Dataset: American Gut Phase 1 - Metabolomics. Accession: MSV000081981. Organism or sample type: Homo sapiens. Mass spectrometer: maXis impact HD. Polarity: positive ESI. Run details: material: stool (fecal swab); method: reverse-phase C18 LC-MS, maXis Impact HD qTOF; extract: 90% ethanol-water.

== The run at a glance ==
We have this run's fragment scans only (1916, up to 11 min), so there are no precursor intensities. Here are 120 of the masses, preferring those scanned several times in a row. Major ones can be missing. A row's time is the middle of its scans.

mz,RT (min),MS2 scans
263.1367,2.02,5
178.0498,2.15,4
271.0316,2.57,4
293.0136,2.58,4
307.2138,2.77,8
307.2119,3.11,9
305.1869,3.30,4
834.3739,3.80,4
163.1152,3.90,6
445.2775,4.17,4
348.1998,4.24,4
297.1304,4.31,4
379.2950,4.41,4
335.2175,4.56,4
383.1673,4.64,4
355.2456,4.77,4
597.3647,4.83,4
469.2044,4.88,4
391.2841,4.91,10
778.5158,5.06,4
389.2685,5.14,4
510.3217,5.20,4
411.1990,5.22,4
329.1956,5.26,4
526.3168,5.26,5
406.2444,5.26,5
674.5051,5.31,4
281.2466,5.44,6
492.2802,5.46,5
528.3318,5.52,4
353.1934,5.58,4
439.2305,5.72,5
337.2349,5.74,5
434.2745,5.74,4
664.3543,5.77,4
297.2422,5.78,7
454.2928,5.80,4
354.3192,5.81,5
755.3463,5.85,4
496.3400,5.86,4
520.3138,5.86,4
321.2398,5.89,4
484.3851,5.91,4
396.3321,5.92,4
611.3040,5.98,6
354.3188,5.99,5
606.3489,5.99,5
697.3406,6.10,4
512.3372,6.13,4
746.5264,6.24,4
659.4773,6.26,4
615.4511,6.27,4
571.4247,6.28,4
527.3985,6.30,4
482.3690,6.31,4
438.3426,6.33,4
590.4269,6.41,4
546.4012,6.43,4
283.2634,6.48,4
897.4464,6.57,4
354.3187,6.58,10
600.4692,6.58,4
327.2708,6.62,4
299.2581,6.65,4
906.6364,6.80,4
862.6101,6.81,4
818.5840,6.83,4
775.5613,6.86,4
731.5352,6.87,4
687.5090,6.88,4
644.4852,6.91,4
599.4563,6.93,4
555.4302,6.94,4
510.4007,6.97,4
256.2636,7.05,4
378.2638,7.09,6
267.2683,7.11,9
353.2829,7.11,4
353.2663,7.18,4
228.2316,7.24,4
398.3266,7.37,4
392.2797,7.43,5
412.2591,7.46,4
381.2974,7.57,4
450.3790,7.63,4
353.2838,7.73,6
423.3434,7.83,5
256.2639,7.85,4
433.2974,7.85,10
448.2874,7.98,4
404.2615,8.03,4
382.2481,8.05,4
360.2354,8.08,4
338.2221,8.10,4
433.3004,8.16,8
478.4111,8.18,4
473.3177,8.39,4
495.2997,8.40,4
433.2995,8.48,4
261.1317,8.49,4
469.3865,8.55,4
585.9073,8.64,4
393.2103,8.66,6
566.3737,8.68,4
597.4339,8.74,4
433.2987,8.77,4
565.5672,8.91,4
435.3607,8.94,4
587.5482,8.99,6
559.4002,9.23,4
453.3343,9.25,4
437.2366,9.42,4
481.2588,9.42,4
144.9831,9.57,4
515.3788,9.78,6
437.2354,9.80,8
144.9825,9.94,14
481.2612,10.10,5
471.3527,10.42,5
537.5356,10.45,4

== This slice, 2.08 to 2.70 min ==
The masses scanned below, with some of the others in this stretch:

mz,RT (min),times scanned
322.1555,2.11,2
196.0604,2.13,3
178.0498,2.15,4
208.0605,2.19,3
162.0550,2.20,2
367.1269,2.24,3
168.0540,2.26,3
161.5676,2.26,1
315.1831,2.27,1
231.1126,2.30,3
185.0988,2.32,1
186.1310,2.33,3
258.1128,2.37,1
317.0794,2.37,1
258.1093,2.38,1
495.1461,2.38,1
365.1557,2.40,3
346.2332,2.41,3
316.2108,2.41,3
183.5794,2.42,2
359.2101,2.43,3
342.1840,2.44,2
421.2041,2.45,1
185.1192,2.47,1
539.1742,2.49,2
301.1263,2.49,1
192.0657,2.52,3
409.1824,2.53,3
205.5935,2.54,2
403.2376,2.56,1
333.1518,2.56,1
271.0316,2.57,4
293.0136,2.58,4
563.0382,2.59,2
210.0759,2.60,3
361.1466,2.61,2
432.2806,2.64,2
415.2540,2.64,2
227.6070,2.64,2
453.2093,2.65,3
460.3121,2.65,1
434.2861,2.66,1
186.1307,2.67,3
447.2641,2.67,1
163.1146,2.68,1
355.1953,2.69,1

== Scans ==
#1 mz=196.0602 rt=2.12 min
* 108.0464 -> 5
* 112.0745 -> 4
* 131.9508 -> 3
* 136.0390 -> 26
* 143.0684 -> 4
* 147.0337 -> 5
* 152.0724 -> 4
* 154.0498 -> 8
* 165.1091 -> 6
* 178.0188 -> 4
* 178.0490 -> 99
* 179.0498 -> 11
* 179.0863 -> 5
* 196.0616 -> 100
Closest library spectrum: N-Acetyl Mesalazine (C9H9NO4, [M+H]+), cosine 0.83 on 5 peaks; too weak to name it. Candidate ion formulas, none certain: C9H10NO4+ 0.93. If right, neutral C9H9NO4, [M+H]+. If C9H10NO4+: assigned product ions: 178.0490 C9H8NO3+, 154.0498 C7H8NO3+, 136.0390 C7H6NO2+. Precursor loses H2O to 178.0490, C2H4O2 to 136.0390.

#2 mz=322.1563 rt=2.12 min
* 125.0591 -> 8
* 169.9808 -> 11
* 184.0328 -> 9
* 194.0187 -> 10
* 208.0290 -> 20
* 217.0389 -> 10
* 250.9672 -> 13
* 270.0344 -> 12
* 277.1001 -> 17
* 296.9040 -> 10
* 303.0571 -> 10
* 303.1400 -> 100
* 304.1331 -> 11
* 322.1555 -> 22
Best ion formula, uncertain: C19H20N3O2+. This scan alone may not settle the call.

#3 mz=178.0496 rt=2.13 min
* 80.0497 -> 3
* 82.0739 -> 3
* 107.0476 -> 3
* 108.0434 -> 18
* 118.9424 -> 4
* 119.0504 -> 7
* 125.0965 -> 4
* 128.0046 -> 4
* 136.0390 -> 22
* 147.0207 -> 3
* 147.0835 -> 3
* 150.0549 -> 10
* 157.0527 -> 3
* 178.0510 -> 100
[M+H-H2O]+ of C9H9NO4, probably N-Acetyl Mesalazine, CC(=O)Nc1ccc(O)c(C(=O)O)c1. This scan alone may not settle the call. (p = 0.85).
Peak formulas, by exact mass:
- 178.0510 C9H8NO3+ precursor
- 150.0549 C8H8NO2+
- 136.0390 C7H6NO2+
- 108.0434 C6H6NO+
- 80.0497 C5H6N+
Ranked candidates for C9H9NO4 [M+H-H2O]+:
- N-Acetyl Mesalazine, CC(=O)Nc1ccc(O)c(C(=O)O)c1 85%
- none of these 15%

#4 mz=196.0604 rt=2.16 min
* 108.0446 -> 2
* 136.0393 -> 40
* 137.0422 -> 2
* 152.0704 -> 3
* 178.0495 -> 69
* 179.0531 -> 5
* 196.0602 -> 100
Appears at about the same time as scan 3, and together they fit one molecule, C9H9NO4, as [M+H-H2O]+ there and [M+H]+ here. That would make the ion C9H10NO4+.
Peak formulas, by exact mass:
- 196.0602 C9H10NO4+ precursor
- 178.0495 C9H8NO3+
- 152.0704 C8H10NO2+
- 136.0393 C7H6NO2+

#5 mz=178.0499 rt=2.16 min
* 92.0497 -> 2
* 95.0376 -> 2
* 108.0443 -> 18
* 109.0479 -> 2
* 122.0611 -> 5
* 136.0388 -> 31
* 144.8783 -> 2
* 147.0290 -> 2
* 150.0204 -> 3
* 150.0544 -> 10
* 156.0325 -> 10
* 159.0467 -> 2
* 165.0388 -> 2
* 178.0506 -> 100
[M+H-H2O]+ of C9H9NO4, probably N-Acetyl Mesalazine, CC(=O)Nc1ccc(O)c(C(=O)O)c1. This scan alone may not settle the call. (p = 0.86).
Peak formulas, by exact mass:
- 178.0506 C9H8NO3+ precursor
- 150.0544 C8H8NO2+
- 136.0388 C7H6NO2+
- 108.0443 C6H6NO+
- 92.0497 C6H6N+
Ranked candidates for C9H9NO4 [M+H-H2O]+:
- N-Acetyl Mesalazine, CC(=O)Nc1ccc(O)c(C(=O)O)c1 86%
- none of these 14%

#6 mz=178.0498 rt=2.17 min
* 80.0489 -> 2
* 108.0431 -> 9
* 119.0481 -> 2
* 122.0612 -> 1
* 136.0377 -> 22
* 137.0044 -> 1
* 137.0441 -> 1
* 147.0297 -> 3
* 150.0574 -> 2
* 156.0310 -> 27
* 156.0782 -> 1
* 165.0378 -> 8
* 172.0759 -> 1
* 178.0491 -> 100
Best ion formula, uncertain: C9H8NO3+.

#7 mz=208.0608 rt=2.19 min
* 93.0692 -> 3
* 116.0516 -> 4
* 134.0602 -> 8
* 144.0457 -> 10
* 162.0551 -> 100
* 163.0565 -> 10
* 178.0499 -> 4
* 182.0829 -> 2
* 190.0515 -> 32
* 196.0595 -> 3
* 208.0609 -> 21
Likely formula C10H9NO4 ([M+H]+, ion C10H10NO4+). This scan alone may not settle the call. (p = 0.92).
Peak formulas, by exact mass:
- 208.0609 C10H10NO4+ precursor
- 162.0551 C9H8NO2+
- 134.0602 C8H8NO+

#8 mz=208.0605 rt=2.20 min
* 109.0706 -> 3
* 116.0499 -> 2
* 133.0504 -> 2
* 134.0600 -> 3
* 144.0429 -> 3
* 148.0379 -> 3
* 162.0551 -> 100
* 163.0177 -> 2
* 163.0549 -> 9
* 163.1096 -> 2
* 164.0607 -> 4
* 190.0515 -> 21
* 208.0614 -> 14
Likely formula C10H9NO4 ([M+H]+, ion C10H10NO4+). This scan alone may not settle the call. (p = 0.92).
Peak formulas, by exact mass:
- 208.0614 C10H10NO4+ precursor
- 162.0551 C9H8NO2+

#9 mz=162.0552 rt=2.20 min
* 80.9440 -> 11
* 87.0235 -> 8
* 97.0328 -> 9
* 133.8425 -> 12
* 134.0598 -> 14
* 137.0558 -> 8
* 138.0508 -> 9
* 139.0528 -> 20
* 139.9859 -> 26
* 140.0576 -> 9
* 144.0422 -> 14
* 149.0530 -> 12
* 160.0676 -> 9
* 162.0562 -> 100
Precursor loses CO to 134.0598, C2H5NO2 to 87.0235.

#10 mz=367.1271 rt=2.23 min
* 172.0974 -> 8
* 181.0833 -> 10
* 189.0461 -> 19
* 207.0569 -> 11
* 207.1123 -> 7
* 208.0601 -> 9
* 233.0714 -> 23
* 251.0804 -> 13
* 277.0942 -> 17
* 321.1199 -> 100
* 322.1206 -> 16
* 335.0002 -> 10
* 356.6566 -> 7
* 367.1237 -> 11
Best ion formula, uncertain: C20H19N2O5+. This scan alone may not settle the call.

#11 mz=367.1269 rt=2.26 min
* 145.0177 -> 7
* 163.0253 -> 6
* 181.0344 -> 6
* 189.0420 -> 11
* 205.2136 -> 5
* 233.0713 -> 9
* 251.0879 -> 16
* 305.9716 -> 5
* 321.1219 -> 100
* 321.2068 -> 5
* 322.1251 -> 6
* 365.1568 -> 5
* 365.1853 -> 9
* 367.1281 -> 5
Best ion formula, uncertain: C20H19N2O5+. This scan alone may not settle the call. (p = 0.78).
Peak formulas, by exact mass:
- 367.1281 C20H19N2O5+ precursor
- 321.1219 C19H17N2O3+
- 233.0713 C15H9N2O+
- 189.0420 C10H7NO3+•

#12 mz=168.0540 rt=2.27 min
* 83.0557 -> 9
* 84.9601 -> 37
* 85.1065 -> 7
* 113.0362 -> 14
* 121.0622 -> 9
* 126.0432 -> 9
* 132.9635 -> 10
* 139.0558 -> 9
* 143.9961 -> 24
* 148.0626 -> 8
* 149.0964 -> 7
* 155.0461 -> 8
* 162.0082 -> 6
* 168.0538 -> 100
Precursor loses C2H2O to 126.0432.

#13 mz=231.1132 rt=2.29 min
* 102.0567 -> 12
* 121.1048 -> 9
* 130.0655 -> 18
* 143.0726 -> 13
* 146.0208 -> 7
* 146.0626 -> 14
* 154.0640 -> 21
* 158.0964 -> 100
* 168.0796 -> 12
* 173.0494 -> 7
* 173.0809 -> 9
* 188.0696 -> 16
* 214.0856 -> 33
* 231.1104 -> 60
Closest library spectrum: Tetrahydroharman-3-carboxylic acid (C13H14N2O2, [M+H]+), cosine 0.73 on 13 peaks; too weak to name it. Candidate ion formulas, none certain: C13H15N2O2+ 0.92. If right, neutral C13H14N2O2, [M+H]+. If C13H15N2O2+: fragments: 214.0856 C13H12NO2+, 188.0696 C11H10NO2+, 168.0796 C12H10N+, 158.0964 C11H12N+, 154.0640 C11H8N+, 130.0655 C9H8N+. Precursor loses NH3 to 214.0856.

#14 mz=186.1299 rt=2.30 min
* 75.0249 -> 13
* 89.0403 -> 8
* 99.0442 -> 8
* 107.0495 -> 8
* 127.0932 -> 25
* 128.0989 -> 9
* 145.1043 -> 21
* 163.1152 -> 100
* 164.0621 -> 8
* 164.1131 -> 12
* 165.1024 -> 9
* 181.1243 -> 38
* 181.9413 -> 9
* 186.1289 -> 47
Not annotated.

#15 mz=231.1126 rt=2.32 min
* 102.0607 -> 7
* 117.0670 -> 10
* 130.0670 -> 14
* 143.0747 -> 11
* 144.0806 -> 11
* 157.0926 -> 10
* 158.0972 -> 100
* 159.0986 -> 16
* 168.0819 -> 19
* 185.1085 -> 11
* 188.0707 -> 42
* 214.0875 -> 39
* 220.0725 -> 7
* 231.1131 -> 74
Ion formula C13H15N2O2+; adduct and structure open. This scan alone may not settle the call.

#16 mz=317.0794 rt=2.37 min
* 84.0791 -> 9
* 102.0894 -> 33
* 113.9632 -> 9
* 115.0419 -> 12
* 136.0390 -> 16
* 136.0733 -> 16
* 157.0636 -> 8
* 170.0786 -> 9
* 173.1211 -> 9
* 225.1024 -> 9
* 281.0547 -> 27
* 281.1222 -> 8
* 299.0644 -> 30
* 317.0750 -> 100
Not annotated.

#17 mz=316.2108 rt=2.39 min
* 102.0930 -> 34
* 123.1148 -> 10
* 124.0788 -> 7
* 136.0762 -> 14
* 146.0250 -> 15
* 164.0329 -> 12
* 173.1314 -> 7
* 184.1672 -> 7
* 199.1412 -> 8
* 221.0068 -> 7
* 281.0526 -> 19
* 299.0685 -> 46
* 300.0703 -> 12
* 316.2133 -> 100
Best ion formula, uncertain: C16H30NO5+. This scan alone may not settle the call.

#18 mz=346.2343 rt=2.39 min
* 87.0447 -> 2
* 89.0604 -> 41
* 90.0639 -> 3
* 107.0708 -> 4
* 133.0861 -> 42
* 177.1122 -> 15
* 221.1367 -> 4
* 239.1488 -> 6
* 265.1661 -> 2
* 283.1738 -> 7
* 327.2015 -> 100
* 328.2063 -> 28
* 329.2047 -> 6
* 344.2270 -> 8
By mass alone: 133.0861 C6H13O3+, 89.0604 C4H9O2+. Often a marker: 133.0861 (polyethylene glycol unit), 89.0604 (polyethylene glycol unit); isomers are possible.

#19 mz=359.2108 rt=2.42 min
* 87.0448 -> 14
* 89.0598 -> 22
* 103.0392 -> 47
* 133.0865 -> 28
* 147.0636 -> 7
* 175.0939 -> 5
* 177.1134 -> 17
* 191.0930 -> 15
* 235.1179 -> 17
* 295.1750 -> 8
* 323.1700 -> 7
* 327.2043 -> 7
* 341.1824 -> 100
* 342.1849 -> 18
Likely magnesium adduct ion: MgC17H35O4S+. (p = 0.81)

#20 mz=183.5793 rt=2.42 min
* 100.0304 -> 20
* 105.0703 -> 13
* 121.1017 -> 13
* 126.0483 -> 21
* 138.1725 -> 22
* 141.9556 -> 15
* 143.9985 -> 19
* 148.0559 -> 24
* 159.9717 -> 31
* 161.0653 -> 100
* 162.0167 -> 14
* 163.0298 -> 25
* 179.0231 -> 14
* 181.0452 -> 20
Unknown.

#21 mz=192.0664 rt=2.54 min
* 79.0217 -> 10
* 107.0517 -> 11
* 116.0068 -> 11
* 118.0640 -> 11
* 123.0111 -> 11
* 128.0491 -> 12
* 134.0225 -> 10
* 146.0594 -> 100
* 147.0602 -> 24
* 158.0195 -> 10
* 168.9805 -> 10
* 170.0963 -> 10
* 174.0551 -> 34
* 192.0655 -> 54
Likely formula C10H9NO3 ([M+H]+, ion C10H10NO3+). (p = 0.87).
Peak formulas, by exact mass:
- 192.0655 C10H10NO3+ precursor
- 174.0551 C10H8NO2+
- 146.0594 C9H8NO+
- 134.0225 C7H4NO2+
- 128.0491 C9H6N+
- 118.0640 C8H8N+
Ranked candidates for C10H9NO3 [M+H]+:
- (2-oxo-2,3-dihydro-1H-indol-3-yl)acetic acid, O=C(O)CC1C(O)=Nc2ccccc21 15%
- 2-oxo-1,2,3,4-tetrahydroquinoline-4-carboxylic acid, O=C(O)C1CC(O)=Nc2ccccc21 4%
- none of these 81%

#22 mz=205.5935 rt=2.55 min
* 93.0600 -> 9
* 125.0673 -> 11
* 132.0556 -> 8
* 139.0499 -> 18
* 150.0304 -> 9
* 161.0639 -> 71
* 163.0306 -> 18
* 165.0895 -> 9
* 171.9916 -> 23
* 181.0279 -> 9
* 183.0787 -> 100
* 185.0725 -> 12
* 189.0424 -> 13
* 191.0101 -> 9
Not annotated.

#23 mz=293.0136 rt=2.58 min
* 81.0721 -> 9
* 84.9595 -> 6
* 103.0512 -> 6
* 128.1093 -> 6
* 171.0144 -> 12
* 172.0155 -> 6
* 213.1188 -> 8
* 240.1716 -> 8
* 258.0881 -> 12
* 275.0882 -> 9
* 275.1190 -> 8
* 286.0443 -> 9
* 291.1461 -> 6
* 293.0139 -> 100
Best ion formula, uncertain: C9H10N4NaO2S2+. This scan alone may not settle the call.

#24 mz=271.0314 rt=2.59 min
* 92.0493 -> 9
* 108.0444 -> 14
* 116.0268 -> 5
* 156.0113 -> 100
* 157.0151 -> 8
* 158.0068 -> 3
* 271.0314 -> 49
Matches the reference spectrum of sulfamethizole. Formula C9H10N4O2S2, ion [M+H]+, structure Cc1nnc(NS(=O)(=O)c2ccc(N)cc2)s1.
Peak formulas, by exact mass:
- 271.0314 C9H11N4O2S2+ precursor
- 156.0113 C6H6NO2S+
- 116.0268 C3H6N3S+
- 108.0444 C6H6NO+
- 92.0493 C6H6N+

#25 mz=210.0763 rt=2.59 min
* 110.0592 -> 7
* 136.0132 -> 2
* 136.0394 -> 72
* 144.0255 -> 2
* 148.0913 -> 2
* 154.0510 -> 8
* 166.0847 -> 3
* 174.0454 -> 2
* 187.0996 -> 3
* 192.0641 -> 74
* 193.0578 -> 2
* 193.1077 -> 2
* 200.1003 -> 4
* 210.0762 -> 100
[M+H]+ of C10H11NO4, probably 2-hydroxy-5-(propanoylamino)benzoic acid, CCC(=O)Nc1ccc(O)c(C(=O)O)c1. (p = 0.74). Class: Benzene and substituted derivatives. This scan alone may not settle the call.
Peak formulas, by exact mass:
- 210.0762 C10H12NO4+ precursor
- 192.0641 C10H10NO3+
- 136.0394 C7H6NO2+
- 110.0592 C6H8NO+
Ranked candidates for C10H11NO4 [M+H]+:
- 2-hydroxy-5-(propanoylamino)benzoic acid, CCC(=O)Nc1ccc(O)c(C(=O)O)c1 74%
- none of these 26%

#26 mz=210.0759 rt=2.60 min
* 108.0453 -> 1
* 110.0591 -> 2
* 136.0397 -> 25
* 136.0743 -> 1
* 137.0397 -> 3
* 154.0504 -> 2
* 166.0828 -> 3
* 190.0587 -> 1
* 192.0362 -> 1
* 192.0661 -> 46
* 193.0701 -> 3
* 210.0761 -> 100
[M+H]+ of C10H11NO4, probably 2-hydroxy-5-(propanoylamino)benzoic acid, CCC(=O)Nc1ccc(O)c(C(=O)O)c1. (p = 0.74).
Peak formulas, by exact mass:
- 210.0761 C10H12NO4+ precursor
- 192.0661 C10H10NO3+
- 154.0504 C7H8NO3+
- 136.0397 C7H6NO2+
Ranked candidates for C10H11NO4 [M+H]+:
- 2-hydroxy-5-(propanoylamino)benzoic acid, CCC(=O)Nc1ccc(O)c(C(=O)O)c1 74%
- 5-amino-2-hydroxy-3-propanoylbenzoic acid, CCC(=O)c1cc(N)cc(C(=O)O)c1O 5%
- none of these 21%

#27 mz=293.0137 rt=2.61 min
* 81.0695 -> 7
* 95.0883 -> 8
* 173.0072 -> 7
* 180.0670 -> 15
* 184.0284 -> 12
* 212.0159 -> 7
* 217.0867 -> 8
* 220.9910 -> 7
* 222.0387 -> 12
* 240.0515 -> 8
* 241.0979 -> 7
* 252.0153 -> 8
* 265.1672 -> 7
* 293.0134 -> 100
Appears at about the same time as scan 24, and together they fit one molecule, C9H10N4O2S2, as [M+H]+ there and [M+Na]+ here. The ion is then C9H10N4NaO2S2+.

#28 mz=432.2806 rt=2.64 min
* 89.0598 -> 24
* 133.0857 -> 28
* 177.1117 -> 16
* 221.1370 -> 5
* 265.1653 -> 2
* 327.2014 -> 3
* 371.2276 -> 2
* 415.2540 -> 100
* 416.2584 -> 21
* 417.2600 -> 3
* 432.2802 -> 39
[M+NH4]+ of C18H38O10, probably Nonaethylene glycol, OCCOCCOCCOCCOCCOCCOCCOCCOCCO. (p = 0.87).
Peak formulas, by exact mass:
- 432.2802 C18H42NO10+ precursor
- 415.2540 C18H39O10+
- 221.1370 C10H21O5+
- 177.1117 C8H17O4+
- 133.0857 C6H13O3+
- 89.0598 C4H9O2+
Ranked candidates for C18H38O10 [M+NH4]+:
- Nonaethylene glycol, OCCOCCOCCOCCOCCOCCOCCOCCOCCO 87%
- none of these 13%

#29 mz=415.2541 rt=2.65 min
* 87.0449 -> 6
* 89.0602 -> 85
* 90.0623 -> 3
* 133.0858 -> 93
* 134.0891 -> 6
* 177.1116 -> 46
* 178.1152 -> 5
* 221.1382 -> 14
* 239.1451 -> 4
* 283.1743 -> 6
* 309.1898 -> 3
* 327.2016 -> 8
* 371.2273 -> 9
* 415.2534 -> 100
Elutes with scan 28, and the two masses fit one molecule, C18H38O10, as [M+NH4]+ there and [M+H]+ here. Level 2: Nonaethylene glycol | C18H38O10 | [M+H]+ | OCCOCCOCCOCCOCCOCCOCCOCCOCCO.
Peak formulas, by exact mass:
- 415.2534 C18H39O10+ precursor
- 371.2273 C16H35O9+
- 327.2016 C14H31O8+
- 309.1898 C14H29O7+
- 283.1743 C12H27O7+
- 221.1382 C10H21O5+
- 177.1116 C8H17O4+
- 133.0858 C6H13O3+
- 89.0602 C4H9O2+
- 87.0449 C4H7O2+

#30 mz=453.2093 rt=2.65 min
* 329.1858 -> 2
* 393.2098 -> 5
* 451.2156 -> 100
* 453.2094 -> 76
Appears at about the same time as scan 28, and the two masses fit one molecule, C18H38O10, as [M+NH4]+ there and [M+K]+ here. That would make the ion C18H38KO10+.

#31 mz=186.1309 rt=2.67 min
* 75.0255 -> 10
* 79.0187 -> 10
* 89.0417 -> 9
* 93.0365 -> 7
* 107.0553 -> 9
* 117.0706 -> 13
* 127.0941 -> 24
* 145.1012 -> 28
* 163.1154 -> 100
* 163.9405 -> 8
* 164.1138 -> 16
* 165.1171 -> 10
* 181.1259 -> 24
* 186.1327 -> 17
Unassigned.

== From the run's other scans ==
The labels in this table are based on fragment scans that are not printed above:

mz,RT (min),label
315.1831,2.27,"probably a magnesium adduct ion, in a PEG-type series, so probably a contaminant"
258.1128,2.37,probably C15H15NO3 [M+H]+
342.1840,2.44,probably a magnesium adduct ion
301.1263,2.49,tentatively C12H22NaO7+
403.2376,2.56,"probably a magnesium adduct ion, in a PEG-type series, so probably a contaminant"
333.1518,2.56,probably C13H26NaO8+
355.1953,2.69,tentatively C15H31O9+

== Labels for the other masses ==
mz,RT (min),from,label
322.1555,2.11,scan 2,tentatively C19H20N3O2+
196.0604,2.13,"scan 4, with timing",probably [M+H]+ of the molecule that gives 178.0498 (likely N-Acetyl Mesalazine)
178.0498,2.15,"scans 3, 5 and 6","likely N-Acetyl Mesalazine, C9H9NO4 [M+H-H2O]+"
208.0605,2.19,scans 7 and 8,probably C10H9NO4 [M+H]+
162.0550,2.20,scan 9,unlabelled
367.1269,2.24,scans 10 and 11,tentatively C20H19N2O5+
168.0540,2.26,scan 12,unlabelled
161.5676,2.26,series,"probably an ethoxylated polymer, one of a series with steps of C2H4O"
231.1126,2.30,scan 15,probably C13H15N2O2+
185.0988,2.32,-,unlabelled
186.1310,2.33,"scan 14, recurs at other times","unlabelled (perhaps background, or a peak's tail)"
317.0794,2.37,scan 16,unlabelled
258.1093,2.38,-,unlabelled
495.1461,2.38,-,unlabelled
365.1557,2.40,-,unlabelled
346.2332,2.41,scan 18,unlabelled
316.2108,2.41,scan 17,tentatively C16H30NO5+
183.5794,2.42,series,"probably an ethoxylated polymer, one of a series with steps of C2H4O"
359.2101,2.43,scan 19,"probably a magnesium adduct ion, in a PEG-type series, so probably a contaminant"
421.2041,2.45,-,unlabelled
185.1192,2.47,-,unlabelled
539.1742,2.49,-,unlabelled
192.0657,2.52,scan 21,probably C10H9NO3 [M+H]+
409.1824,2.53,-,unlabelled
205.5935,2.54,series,"probably an ethoxylated polymer, one of a series with steps of C2H4O"
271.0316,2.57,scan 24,"putatively sulfamethizole, C9H10N4O2S2 [M+H]+, often an added standard"
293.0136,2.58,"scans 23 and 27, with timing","probably [M+Na]+ of the molecule that gives 271.0316 (putatively sulfamethizole), often an added standard"
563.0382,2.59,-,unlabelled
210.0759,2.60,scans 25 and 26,"likely 2-hydroxy-5-(propanoylamino)benzoic acid, C10H11NO4 [M+H]+"
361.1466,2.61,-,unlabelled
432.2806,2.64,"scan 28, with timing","probably [M+NH4]+ of the molecule that gives 415.2540 (putatively Nonaethylene glycol), usually a lab contaminant"
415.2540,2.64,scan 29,"putatively Nonaethylene glycol, C18H38O10 [M+H]+, usually a lab contaminant"
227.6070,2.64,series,"probably an ethoxylated polymer, one of a series with steps of C2H4O"
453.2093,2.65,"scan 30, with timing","probably [M+K]+ of the molecule that gives 415.2540 (putatively Nonaethylene glycol), usually a lab contaminant"
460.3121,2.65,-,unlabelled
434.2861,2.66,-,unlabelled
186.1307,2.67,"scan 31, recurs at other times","unlabelled (perhaps background, or a peak's tail)"
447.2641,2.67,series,"probably an ethoxylated polymer, one of a series with steps of C2H4O"
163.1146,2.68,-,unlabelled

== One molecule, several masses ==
- At 2.15 min, 2 masses probably come from one molecule, likely N-Acetyl Mesalazine (C9H9NO4): 178.0498 [M+H-H2O]+ and 196.0604 [M+H]+.
- At 2.57 min, 2 masses probably come from one molecule, putatively sulfamethizole (C9H10N4O2S2), often an added standard: 271.0316 [M+H]+ and 293.0136 [M+Na]+.
- At 2.64 min, 3 masses probably come from one molecule, putatively Nonaethylene glycol (C18H38O10), usually a lab contaminant: 415.2540 [M+H]+, 432.2806 [M+NH4]+ and 453.2093 [M+K]+.